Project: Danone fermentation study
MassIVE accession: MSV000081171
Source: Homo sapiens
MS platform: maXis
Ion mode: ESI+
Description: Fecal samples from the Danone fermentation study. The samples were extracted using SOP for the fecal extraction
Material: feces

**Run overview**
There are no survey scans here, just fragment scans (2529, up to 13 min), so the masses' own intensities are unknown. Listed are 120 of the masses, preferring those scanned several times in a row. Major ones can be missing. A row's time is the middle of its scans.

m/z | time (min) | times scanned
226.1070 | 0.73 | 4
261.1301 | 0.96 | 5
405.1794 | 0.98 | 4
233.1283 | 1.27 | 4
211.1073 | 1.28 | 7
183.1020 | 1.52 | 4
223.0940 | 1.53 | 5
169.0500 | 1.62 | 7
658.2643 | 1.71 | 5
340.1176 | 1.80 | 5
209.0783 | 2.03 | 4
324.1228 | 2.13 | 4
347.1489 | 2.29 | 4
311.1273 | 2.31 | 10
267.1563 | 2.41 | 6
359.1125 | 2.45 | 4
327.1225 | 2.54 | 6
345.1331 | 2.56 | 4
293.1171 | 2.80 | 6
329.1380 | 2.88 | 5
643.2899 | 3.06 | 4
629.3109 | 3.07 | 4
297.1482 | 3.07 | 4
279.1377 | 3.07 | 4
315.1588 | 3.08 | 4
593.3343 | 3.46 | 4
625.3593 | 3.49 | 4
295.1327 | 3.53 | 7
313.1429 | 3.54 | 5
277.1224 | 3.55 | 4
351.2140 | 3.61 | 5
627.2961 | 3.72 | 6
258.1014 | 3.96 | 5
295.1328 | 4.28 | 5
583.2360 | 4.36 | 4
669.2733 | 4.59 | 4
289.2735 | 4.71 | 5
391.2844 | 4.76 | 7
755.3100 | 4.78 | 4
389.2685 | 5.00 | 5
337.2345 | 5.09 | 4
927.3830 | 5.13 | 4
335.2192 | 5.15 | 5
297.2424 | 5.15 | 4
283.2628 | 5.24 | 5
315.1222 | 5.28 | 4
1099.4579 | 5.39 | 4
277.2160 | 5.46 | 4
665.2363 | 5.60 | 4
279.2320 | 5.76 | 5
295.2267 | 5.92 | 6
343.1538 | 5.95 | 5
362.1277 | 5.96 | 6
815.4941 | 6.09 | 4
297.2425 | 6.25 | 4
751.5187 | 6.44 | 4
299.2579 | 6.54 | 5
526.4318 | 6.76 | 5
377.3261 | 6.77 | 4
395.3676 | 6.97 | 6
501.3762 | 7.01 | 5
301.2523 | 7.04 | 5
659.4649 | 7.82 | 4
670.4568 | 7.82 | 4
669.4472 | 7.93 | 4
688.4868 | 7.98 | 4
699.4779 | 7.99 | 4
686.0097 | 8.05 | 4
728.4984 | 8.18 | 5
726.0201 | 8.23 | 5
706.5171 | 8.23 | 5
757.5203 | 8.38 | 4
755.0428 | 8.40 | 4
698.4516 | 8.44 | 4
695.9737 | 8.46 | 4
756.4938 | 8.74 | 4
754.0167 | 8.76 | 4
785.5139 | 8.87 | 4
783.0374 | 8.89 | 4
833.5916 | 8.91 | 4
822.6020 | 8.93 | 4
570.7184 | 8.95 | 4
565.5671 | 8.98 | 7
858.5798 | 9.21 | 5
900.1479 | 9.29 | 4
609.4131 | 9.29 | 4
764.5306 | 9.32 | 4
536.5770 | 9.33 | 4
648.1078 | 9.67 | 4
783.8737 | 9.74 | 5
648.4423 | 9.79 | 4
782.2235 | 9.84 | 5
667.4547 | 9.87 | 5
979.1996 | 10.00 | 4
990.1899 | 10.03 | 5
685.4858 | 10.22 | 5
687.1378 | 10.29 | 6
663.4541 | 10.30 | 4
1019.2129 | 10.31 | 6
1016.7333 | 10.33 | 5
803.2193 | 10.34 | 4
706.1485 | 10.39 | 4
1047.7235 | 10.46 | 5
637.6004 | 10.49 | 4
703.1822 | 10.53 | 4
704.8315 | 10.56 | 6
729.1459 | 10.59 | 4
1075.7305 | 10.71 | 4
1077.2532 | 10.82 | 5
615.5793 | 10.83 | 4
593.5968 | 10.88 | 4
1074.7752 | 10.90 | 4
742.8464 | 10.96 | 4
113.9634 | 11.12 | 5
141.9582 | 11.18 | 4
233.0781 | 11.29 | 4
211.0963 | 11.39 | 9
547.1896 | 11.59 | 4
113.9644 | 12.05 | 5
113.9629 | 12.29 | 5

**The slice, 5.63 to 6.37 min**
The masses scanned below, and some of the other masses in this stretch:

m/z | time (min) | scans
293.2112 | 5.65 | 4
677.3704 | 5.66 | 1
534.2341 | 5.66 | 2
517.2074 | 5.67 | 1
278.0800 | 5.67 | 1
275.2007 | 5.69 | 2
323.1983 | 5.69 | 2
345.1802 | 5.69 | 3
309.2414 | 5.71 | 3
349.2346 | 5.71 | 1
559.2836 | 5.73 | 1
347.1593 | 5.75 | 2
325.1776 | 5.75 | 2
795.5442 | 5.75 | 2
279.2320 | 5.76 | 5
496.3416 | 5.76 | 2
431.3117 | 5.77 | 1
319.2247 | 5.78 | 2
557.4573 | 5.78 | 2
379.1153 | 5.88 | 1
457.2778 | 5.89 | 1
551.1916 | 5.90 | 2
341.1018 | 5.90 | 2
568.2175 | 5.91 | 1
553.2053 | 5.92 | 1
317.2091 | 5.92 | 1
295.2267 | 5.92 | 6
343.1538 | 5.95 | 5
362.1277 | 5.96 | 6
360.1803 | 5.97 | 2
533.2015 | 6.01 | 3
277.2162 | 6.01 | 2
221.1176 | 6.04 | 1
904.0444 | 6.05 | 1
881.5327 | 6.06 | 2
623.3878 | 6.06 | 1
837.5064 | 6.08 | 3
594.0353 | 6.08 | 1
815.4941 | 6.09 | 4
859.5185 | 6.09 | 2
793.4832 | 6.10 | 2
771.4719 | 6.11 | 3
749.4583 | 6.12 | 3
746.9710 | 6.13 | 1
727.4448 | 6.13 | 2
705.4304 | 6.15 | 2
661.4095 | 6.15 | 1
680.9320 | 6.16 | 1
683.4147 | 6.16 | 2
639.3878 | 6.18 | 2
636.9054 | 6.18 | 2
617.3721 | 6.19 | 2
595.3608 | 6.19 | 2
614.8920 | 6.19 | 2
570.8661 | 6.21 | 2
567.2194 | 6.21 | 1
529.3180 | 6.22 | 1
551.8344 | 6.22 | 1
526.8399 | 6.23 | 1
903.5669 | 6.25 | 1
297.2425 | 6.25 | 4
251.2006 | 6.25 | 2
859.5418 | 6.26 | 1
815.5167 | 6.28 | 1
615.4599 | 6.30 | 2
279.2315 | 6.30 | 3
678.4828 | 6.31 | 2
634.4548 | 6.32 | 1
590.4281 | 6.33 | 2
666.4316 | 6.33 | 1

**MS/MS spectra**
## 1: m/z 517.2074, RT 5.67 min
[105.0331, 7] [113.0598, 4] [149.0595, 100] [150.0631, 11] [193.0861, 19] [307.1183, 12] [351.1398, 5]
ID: Ion formula probably C27H33O10+. Class: Benzene and substituted derivatives.
Peak assignments: m/z 105.0331 C7H5O+; m/z 113.0598 C6H9O2+; m/z 149.0595 C9H9O2+; m/z 193.0861 C11H13O3+; m/z 307.1183 C16H19O6+
Chance of each structure for C27H32O10 [M+H]+: 0.15 O=C(CCCC(=O)OCCOCCOC(=O)c1ccccc1)OCCOCCOC(=O)c1ccccc1 (in silico); 0.03 CC(C)(C(=O)OCCOCCOC(=O)c1ccccc1)C(=O)OCCOCCOC(=O)c1ccccc1 (in silico); 0.82 other

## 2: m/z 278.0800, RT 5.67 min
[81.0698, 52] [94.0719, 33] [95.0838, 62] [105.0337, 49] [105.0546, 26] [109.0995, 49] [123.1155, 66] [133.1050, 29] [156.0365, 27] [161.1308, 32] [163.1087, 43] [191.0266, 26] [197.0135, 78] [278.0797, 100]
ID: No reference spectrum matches. No confident formula. By mass alone: 105.0546 C4H9O3+, 81.0698 C6H9+.

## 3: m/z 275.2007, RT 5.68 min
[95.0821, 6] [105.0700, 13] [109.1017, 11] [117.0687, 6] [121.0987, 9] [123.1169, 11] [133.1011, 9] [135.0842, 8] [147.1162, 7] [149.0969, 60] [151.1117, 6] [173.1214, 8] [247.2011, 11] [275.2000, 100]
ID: The ion is C18H27O2+.
Peak assignments: m/z 105.0700 C8H9+ (loss of C10H18O2); m/z 109.1017 C8H13+ (loss of C10H14O2); m/z 123.1169 C9H15+ (loss of C9H12O2); m/z 133.1011 C10H13+ (loss of C8H14O2); m/z 147.1162 C11H15+ (loss of C7H12O2); m/z 149.0969 C10H13O+ (loss of C8H14O); m/z 151.1117 C10H15O+ (loss of C8H12O); m/z 275.2000 C18H27O2+ precursor

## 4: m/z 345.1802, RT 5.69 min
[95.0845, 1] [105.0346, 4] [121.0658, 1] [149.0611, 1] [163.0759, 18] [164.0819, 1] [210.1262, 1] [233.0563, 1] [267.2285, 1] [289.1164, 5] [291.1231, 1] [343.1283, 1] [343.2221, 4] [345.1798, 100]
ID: Ion C19H25N2O4+, likely [M+H]+ of C19H24N2O4; structure open. A better scan would help confirm this.
Peak assignments: m/z 95.0845 C7H11+; m/z 163.0759 C10H11O2+ (loss of C9H14N2O2); m/z 233.0563 C11H9N2O4+ (loss of C8H16); m/z 289.1164 C15H17N2O4+ (loss of C4H8); m/z 345.1798 C19H25N2O4+ precursor

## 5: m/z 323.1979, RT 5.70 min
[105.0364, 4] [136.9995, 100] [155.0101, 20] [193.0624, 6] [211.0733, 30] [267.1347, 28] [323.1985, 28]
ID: [M+H]+ of C15H31O5P, probably butyl 3-dibutoxyphosphorylpropanoate, CCCCOC(=O)CCP(=O)(OCCCC)OCCCC. Class: Organic phosphonic acids and derivatives.
Peak assignments: m/z 136.9995 C3H6O4P+ (loss of C12H26O); m/z 155.0101 C3H8O5P+ (loss of C12H24); m/z 193.0624 C7H14O4P+ (loss of C8H18O); m/z 211.0733 C7H16O5P+ (loss of C8H16); m/z 267.1347 C11H24O5P+ (loss of C4H8); m/z 323.1985 C15H32O5P+ precursor
Chance of each structure for C15H31O5P [M+H]+: 0.71 butyl 3-dibutoxyphosphorylpropanoate, CCCCOC(=O)CCP(=O)(OCCCC)OCCCC; 0.29 other

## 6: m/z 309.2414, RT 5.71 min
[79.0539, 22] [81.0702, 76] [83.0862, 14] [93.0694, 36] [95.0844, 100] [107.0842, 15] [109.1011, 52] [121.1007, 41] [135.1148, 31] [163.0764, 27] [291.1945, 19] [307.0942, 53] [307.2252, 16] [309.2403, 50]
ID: The ion is C19H33O3+. A better scan would help confirm this.

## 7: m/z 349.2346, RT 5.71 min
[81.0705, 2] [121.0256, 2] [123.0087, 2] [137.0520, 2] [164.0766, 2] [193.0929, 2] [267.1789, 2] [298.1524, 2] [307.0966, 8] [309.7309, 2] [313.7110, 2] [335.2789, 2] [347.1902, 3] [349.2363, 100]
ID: The ion is C19H34NaO4+. This ion alone may not settle the call.

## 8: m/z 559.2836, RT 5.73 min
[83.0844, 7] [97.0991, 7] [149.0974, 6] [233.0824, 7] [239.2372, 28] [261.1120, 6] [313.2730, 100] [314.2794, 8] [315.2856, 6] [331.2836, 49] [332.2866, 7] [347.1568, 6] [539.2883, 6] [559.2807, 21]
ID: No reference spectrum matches. No confident formula.

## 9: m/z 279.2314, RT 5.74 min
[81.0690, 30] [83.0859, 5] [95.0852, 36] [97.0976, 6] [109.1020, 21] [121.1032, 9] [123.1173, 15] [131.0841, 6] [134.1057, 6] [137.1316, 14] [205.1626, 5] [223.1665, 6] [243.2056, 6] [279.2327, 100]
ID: The ion is C18H31O2+. A better scan would help confirm this.
Peak assignments: m/z 81.0690 C6H9+ (loss of C12H22O2); m/z 83.0859 C6H11+ (loss of C12H20O2); m/z 95.0852 C7H11+ (loss of C11H20O2); m/z 109.1020 C8H13+ (loss of C10H18O2); m/z 123.1173 C9H15+ (loss of C9H16O2); m/z 137.1316 C10H17+ (loss of C8H14O2); m/z 279.2327 C18H31O2+ precursor

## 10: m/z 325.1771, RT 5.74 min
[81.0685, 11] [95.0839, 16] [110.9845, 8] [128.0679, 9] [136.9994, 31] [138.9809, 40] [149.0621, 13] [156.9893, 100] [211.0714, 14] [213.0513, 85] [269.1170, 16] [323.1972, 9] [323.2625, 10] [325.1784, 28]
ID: Ion formula probably C14H30O6P+. A better scan would help confirm this.
Peak assignments: m/z 110.9845 CH4O4P+; m/z 136.9994 C3H6O4P+ (loss of C11H24O2); m/z 156.9893 C2H6O6P+ (loss of C12H24); m/z 213.0513 C6H14O6P+ (loss of C8H16); m/z 325.1784 C14H30O6P+ precursor

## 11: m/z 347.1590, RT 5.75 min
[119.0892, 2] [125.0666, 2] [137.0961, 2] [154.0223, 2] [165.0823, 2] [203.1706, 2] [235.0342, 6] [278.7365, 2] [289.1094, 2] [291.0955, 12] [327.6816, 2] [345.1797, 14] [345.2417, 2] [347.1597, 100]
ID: Ion formula probably C14H29NaO6P+. A better scan would help confirm this.

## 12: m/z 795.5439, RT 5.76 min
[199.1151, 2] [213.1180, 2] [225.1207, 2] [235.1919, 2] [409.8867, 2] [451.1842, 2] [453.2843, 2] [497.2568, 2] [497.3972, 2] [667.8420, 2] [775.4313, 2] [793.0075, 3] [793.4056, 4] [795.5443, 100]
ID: The ion is C39H80NaO14+. This ion alone may not settle the call.

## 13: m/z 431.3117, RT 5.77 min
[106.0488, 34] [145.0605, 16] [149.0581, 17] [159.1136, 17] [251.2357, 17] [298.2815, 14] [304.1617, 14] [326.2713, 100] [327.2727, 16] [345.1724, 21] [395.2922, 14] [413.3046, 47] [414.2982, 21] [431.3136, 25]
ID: Ion formula probably C22H43N2O6+. A better scan would help confirm this.

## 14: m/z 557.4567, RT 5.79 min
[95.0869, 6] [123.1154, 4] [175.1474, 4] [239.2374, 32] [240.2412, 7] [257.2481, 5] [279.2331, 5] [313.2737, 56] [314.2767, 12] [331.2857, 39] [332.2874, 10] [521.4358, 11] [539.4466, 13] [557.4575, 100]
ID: Ion formula probably C36H61O4+. A better scan would help confirm this.
Peak assignments: m/z 175.1474 C13H19+; m/z 239.2374 C16H31O+; m/z 257.2481 C16H33O2+; m/z 313.2737 C19H37O3+; m/z 331.2857 C19H39O4+; m/z 521.4358 C36H57O2+ (loss of 2 H2O); m/z 539.4466 C36H59O3+ (loss of H2O); m/z 557.4575 C36H61O4+ precursor

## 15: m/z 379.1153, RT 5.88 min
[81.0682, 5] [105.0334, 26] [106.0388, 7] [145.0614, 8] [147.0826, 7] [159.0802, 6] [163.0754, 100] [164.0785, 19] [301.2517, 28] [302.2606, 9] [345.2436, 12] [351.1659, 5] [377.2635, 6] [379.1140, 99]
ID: Ion formula probably C20H20NaO6+.
Peak assignments: m/z 105.0334 C7H5O+; m/z 145.0614 C8H10NaO+; m/z 159.0802 C11H11O+; m/z 163.0754 C10H11O2+; m/z 379.1140 C20H20NaO6+ precursor

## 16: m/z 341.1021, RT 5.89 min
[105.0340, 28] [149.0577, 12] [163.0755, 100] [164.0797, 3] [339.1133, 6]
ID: Ion formula probably C19H17O6+. A better scan would help confirm this.
Peak assignments: m/z 105.0340 C7H5O+; m/z 163.0755 C10H11O2+ (loss of C9H6O4)

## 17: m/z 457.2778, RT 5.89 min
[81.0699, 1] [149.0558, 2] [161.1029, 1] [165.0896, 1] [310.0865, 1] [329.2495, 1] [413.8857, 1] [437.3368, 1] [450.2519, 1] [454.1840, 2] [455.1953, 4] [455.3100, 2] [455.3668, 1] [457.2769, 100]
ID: Ion formula probably C22H42NaO8+. This ion alone may not settle the call.

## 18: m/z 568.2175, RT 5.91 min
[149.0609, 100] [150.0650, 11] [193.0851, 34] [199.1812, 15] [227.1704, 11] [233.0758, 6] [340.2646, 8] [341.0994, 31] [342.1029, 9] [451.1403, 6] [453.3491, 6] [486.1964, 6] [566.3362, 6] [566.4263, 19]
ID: The ion is C30H34NO10+. A better scan would help confirm this.

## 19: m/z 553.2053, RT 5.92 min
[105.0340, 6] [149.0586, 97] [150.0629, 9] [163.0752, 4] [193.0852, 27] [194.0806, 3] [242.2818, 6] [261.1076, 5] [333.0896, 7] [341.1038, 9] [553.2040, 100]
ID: Ion formula probably C28H34NaO10+. A better scan would help confirm this.
Peak assignments: m/z 105.0340 C7H5O+; m/z 149.0586 C9H9O2+; m/z 193.0852 C11H13O3+; m/z 553.2040 C28H34NaO10+ precursor
Chance of each structure for C28H34O10 [M+Na]+: 0.15 O=C(CCCCC(=O)OCCOCCC(=O)Oc1ccccc1)OCCOCCOC(=O)c1ccccc1; 0.12 bis[2-(2-benzoyloxyethoxy)ethyl] hexanedioate, O=C(CCCCC(=O)OCCOCCOC(=O)c1ccccc1)OCCOCCOC(=O)c1ccccc1; 0.73 other

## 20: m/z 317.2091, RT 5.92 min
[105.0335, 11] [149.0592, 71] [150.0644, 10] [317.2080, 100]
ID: Ion formula probably C18H30NaO3+. A better scan would help confirm this.
Peak assignments: m/z 105.0335 C7H5O+; m/z 149.0592 C9H9O2+; m/z 317.2080 C18H30NaO3+ precursor

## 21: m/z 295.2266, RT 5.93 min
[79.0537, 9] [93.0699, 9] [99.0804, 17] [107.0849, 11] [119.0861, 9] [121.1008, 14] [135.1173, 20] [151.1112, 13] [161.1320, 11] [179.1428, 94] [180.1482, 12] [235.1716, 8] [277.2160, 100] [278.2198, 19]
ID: C18H30O3, seen as [M+H]+: FA 18:3;O. The places of the oxygens and of any double bond are not determined. Class: fatty acid.
Peak assignments: m/z 93.0699 C7H9+; m/z 99.0804 C6H11O+ (loss of C12H20O2); m/z 107.0849 C8H11+ (loss of C10H20O3); m/z 119.0861 C9H11+ (loss of C9H20O3); m/z 121.1008 C9H13+ (loss of C9H18O3); m/z 135.1173 C10H15+ (loss of C8H16O3); m/z 151.1112 C10H15O+ (loss of C8H16O2); m/z 161.1320 C12H17+ (loss of C6H14O3); m/z 179.1428 C12H19O+ (loss of C6H12O2); m/z 277.2160 C18H29O2+ (loss of H2O)

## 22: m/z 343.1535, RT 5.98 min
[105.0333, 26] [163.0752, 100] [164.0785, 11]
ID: [M+H]+ of C20H22O5; probably Di(propylene glycol) dibenzoate, CC(COCC(C)OC(=O)c1ccccc1)OC(=O)c1ccccc1 or a near isomer. Class: Benzene and substituted derivatives.
Peak assignments: m/z 105.0333 C7H5O+; m/z 163.0752 C10H11O2+ (loss of C10H12O3)
Chance of each structure for C20H22O5 [M+H]+: 0.34 Di(propylene glycol) dibenzoate, CC(COCC(C)OC(=O)c1ccccc1)OC(=O)c1ccccc1; 0.11 2-(2-benzoyloxypropoxy)propyl benzoate, CC(COC(=O)c1ccccc1)OCC(C)OC(=O)c1ccccc1; 0.10 3-(3-benzoyloxypropoxy)propyl benzoate, O=C(OCCCOCCCOC(=O)c1ccccc1)c1ccccc1; 0.09 2-(1-benzoyloxypropan-2-yloxy)propyl benzoate, CC(COC(=O)c1ccccc1)OC(C)COC(=O)c1ccccc1; 0.36 other

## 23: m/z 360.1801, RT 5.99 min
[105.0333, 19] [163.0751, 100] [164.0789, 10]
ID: Appears at about the same time as scan 22, and together they fit one molecule, C20H22O5, as [M+H]+ there and [M+NH4]+ here. [M+NH4]+ of C20H22O5; best candidate, uncertain: Di(propylene glycol) dibenzoate, CC(COCC(C)OC(=O)c1ccccc1)OC(=O)c1ccccc1. Class: Benzene and substituted derivatives.
Peak assignments: m/z 105.0333 C7H5O+; m/z 163.0751 C10H11O2+ (loss of C10H15NO3)
Chance of each structure for C20H22O5 [M+NH4]+: 0.51 Di(propylene glycol) dibenzoate, CC(COCC(C)OC(=O)c1ccccc1)OC(=O)c1ccccc1; 0.14 2-(2-benzoyloxypropoxy)propyl benzoate, CC(COC(=O)c1ccccc1)OCC(C)OC(=O)c1ccccc1; 0.06 2-(1-benzoyloxypropan-2-yloxy)propyl benzoate, CC(COC(=O)c1ccccc1)OC(C)COC(=O)c1ccccc1; 0.04 3-(3-benzoyloxypropoxy)propyl benzoate, O=C(OCCCOCCCOC(=O)c1ccccc1)c1ccccc1; 0.25 other

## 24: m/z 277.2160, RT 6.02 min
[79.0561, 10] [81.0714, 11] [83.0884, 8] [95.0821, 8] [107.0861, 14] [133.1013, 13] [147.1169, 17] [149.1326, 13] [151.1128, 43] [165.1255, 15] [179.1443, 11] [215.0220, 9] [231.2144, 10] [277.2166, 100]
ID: The ion is C18H29O2+. A better scan would help confirm this.

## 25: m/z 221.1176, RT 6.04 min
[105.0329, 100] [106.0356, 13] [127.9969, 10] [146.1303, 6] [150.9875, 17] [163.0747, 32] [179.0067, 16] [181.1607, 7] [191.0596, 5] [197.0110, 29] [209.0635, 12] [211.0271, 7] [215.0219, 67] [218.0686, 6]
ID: Ion C13H17O3+, likely [M+H]+ of C13H16O3; structure open. Much of the strong signal is not assigned to this ion.

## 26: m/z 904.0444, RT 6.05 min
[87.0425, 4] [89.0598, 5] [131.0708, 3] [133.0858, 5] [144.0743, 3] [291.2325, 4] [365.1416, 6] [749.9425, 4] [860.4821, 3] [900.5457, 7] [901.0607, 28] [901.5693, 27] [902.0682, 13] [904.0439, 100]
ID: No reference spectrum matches. No confident formula. By mass alone: 133.0858 C6H13O3+, 131.0708 C6H11O3+, 89.0598 C4H9O2+. Often a marker: 133.0858 (polyethylene glycol unit), 89.0598 (polyethylene glycol unit); isomers are possible.

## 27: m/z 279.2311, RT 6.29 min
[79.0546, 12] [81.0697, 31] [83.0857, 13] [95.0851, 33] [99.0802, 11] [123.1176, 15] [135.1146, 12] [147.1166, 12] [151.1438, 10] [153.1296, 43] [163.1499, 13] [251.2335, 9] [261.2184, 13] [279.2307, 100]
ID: The ion is C18H31O2+. A better scan would help confirm this.

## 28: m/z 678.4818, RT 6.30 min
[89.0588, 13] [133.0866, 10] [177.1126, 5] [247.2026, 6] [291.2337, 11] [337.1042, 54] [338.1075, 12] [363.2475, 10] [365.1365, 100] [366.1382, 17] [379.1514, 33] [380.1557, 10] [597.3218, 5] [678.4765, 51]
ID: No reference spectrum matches. No confident formula. By mass alone: 133.0866 C6H13O3+, 89.0588 C4H9O2+.

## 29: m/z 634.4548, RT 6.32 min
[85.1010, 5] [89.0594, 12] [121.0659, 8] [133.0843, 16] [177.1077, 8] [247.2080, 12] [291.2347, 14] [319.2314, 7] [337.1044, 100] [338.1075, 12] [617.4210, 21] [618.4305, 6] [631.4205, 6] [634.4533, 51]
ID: Ion formula probably C33H64NO10+. A better scan would help confirm this.

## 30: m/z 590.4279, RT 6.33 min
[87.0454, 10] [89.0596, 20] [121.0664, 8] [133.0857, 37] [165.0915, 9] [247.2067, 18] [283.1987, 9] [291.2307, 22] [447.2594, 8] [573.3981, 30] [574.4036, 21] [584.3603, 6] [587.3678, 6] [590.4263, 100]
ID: Ion C31H60NO9+, likely [M+NH4]+ of C31H56O9; structure open.
Peak assignments: m/z 165.0915 C10H13O2+; m/z 247.2067 C17H27O+; m/z 291.2307 C19H31O2+; m/z 447.2594 C22H39O9+ (loss of C9H21N); m/z 573.3981 C31H57O9+ (loss of NH3); m/z 590.4263 C31H60NO9+ precursor
Chance of each structure for C31H56O9 [M+NH4]+: 0.19 CCCCCCC(C)(C)c1ccc(OCCOCCOCCOCCOCCOCCOCCOCCO)cc1; 0.18 CCCCCCCCCc1ccc(OCCOCCOCCOCCOCCOCCOCCOCCO)cc1; 0.63 other

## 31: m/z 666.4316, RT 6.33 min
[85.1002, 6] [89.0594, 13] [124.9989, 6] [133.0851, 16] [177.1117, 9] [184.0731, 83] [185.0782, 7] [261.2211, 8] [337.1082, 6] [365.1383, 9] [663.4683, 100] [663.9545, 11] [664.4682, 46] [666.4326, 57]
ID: The ion is C33H65NO10P+. A better scan would help confirm this.

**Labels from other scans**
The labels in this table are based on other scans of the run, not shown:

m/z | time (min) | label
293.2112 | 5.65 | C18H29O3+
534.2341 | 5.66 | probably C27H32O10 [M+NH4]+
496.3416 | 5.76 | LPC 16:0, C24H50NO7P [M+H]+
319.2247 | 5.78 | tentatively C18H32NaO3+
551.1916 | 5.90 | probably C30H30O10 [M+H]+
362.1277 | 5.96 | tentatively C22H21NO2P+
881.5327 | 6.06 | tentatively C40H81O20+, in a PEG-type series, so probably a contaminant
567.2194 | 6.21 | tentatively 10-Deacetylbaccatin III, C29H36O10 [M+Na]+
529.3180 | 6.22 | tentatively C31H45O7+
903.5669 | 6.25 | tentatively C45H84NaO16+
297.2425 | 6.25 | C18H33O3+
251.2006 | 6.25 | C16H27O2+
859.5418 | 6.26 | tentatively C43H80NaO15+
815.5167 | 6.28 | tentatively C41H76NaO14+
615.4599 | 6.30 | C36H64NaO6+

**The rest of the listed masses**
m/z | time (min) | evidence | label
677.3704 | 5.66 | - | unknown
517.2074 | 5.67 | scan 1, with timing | probably [M+H]+ of the molecule that gives 534.2341 (C27H32O10)
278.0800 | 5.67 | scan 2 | unknown
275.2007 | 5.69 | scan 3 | C18H27O2+
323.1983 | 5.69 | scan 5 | likely butyl 3-dibutoxyphosphorylpropanoate, C15H31O5P [M+H]+, usually a lab contaminant
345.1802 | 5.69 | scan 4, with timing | probably C19H24N2O4 [M+H]+, though it may just be [M+Na]+ of the molecule that gives 323.1983 (likely butyl 3-dibutoxyphosphorylpropanoate), usually a lab contaminant
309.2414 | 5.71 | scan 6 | probably C19H33O3+
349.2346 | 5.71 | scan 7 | probably C19H34NaO4+
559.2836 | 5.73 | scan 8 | unknown
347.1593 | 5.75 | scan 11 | tentatively C14H29NaO6P+
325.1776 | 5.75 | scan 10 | tentatively C14H30O6P+
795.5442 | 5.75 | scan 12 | probably C39H80NaO14+
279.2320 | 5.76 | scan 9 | probably C18H31O2+
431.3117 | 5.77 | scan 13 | tentatively C22H43N2O6+
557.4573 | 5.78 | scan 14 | tentatively C36H61O4+
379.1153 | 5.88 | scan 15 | tentatively C20H20NaO6+
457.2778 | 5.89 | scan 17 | tentatively C22H42NaO8+
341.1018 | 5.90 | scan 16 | tentatively C19H17O6+
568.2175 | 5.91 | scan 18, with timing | probably [M+NH4]+ of the molecule that gives 551.1916 (C30H30O10)
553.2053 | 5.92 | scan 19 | tentatively C28H34NaO10+
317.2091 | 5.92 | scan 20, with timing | probably [M+Na]+ of the molecule that gives 295.2267 (putatively FA 18:3;O)
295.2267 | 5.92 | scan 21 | putatively FA 18:3;O, C18H30O3 [M+H]+
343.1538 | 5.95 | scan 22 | likely Di(propylene glycol) dibenzoate or an isomer, C20H22O5 [M+H]+, usually a lab contaminant
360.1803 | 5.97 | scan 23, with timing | probably [M+NH4]+ of the molecule that gives 343.1538 (likely Di(propylene glycol) dibenzoate or an isomer), usually a lab contaminant
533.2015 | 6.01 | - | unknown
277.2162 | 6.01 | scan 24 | probably C18H29O2+
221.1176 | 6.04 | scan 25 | probably C13H16O3 [M+H]+ (the spectrum may be mixed)
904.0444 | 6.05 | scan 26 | unknown
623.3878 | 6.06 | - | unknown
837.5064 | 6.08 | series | likely a PEG-type polymer or detergent, in a series with steps of C2H4O
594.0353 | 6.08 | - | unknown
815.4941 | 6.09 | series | likely a PEG-type polymer or detergent, in a series with steps of C2H4O
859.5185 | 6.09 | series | likely a PEG-type polymer or detergent, in a series with steps of C2H4O
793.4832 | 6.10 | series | likely a PEG-type polymer or detergent, in a series with steps of C2H4O
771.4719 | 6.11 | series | likely a PEG-type polymer or detergent, in a series with steps of C2H4O
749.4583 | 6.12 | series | likely a PEG-type polymer or detergent, in a series with steps of C2H4O
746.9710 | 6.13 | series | likely a PEG-type polymer or detergent, in a series with steps of C2H4O
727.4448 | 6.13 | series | likely a PEG-type polymer or detergent, in a series with steps of C2H4O
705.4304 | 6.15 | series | likely a PEG-type polymer or detergent, in a series with steps of C2H4O
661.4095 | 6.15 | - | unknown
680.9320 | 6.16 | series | likely a PEG-type polymer or detergent, in a series with steps of C2H4O
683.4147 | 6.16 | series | likely a PEG-type polymer or detergent, in a series with steps of C2H4O
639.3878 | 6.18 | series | likely a PEG-type polymer or detergent, in a series with steps of C2H4O
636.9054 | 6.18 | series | likely a PEG-type polymer or detergent, in a series with steps of C2H4O
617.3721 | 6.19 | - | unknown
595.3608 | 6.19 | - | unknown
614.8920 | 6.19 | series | likely a PEG-type polymer or detergent, in a series with steps of C2H4O
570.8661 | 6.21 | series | likely a PEG-type polymer or detergent, in a series with steps of C2H4O
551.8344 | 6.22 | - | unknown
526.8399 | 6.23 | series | likely a PEG-type polymer or detergent, in a series with steps of C2H4O
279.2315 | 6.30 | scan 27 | probably C18H31O2+
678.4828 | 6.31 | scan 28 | unknown
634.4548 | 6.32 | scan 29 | tentatively C33H64NO10+
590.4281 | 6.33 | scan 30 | probably C31H56O9 [M+NH4]+
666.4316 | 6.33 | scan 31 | probably C33H65NO10P+

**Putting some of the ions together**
- At 5.66 min, 2 masses probably come from one molecule, C27H32O10: 534.2341 [M+NH4]+ and 517.2074 [M+H]+.
- At 5.90 min, 2 masses probably come from one molecule, C30H30O10: 551.1916 [M+H]+ and 568.2175 [M+NH4]+.
- At 5.92 min, 2 masses probably come from one molecule, putatively FA 18:3;O (C18H30O3): 295.2267 [M+H]+ and 317.2091 [M+Na]+.
- At 5.95 min, 2 masses probably come from one molecule, likely Di(propylene glycol) dibenzoate or an isomer (C20H22O5), usually a lab contaminant: 343.1538 [M+H]+ and 360.1803 [M+NH4]+.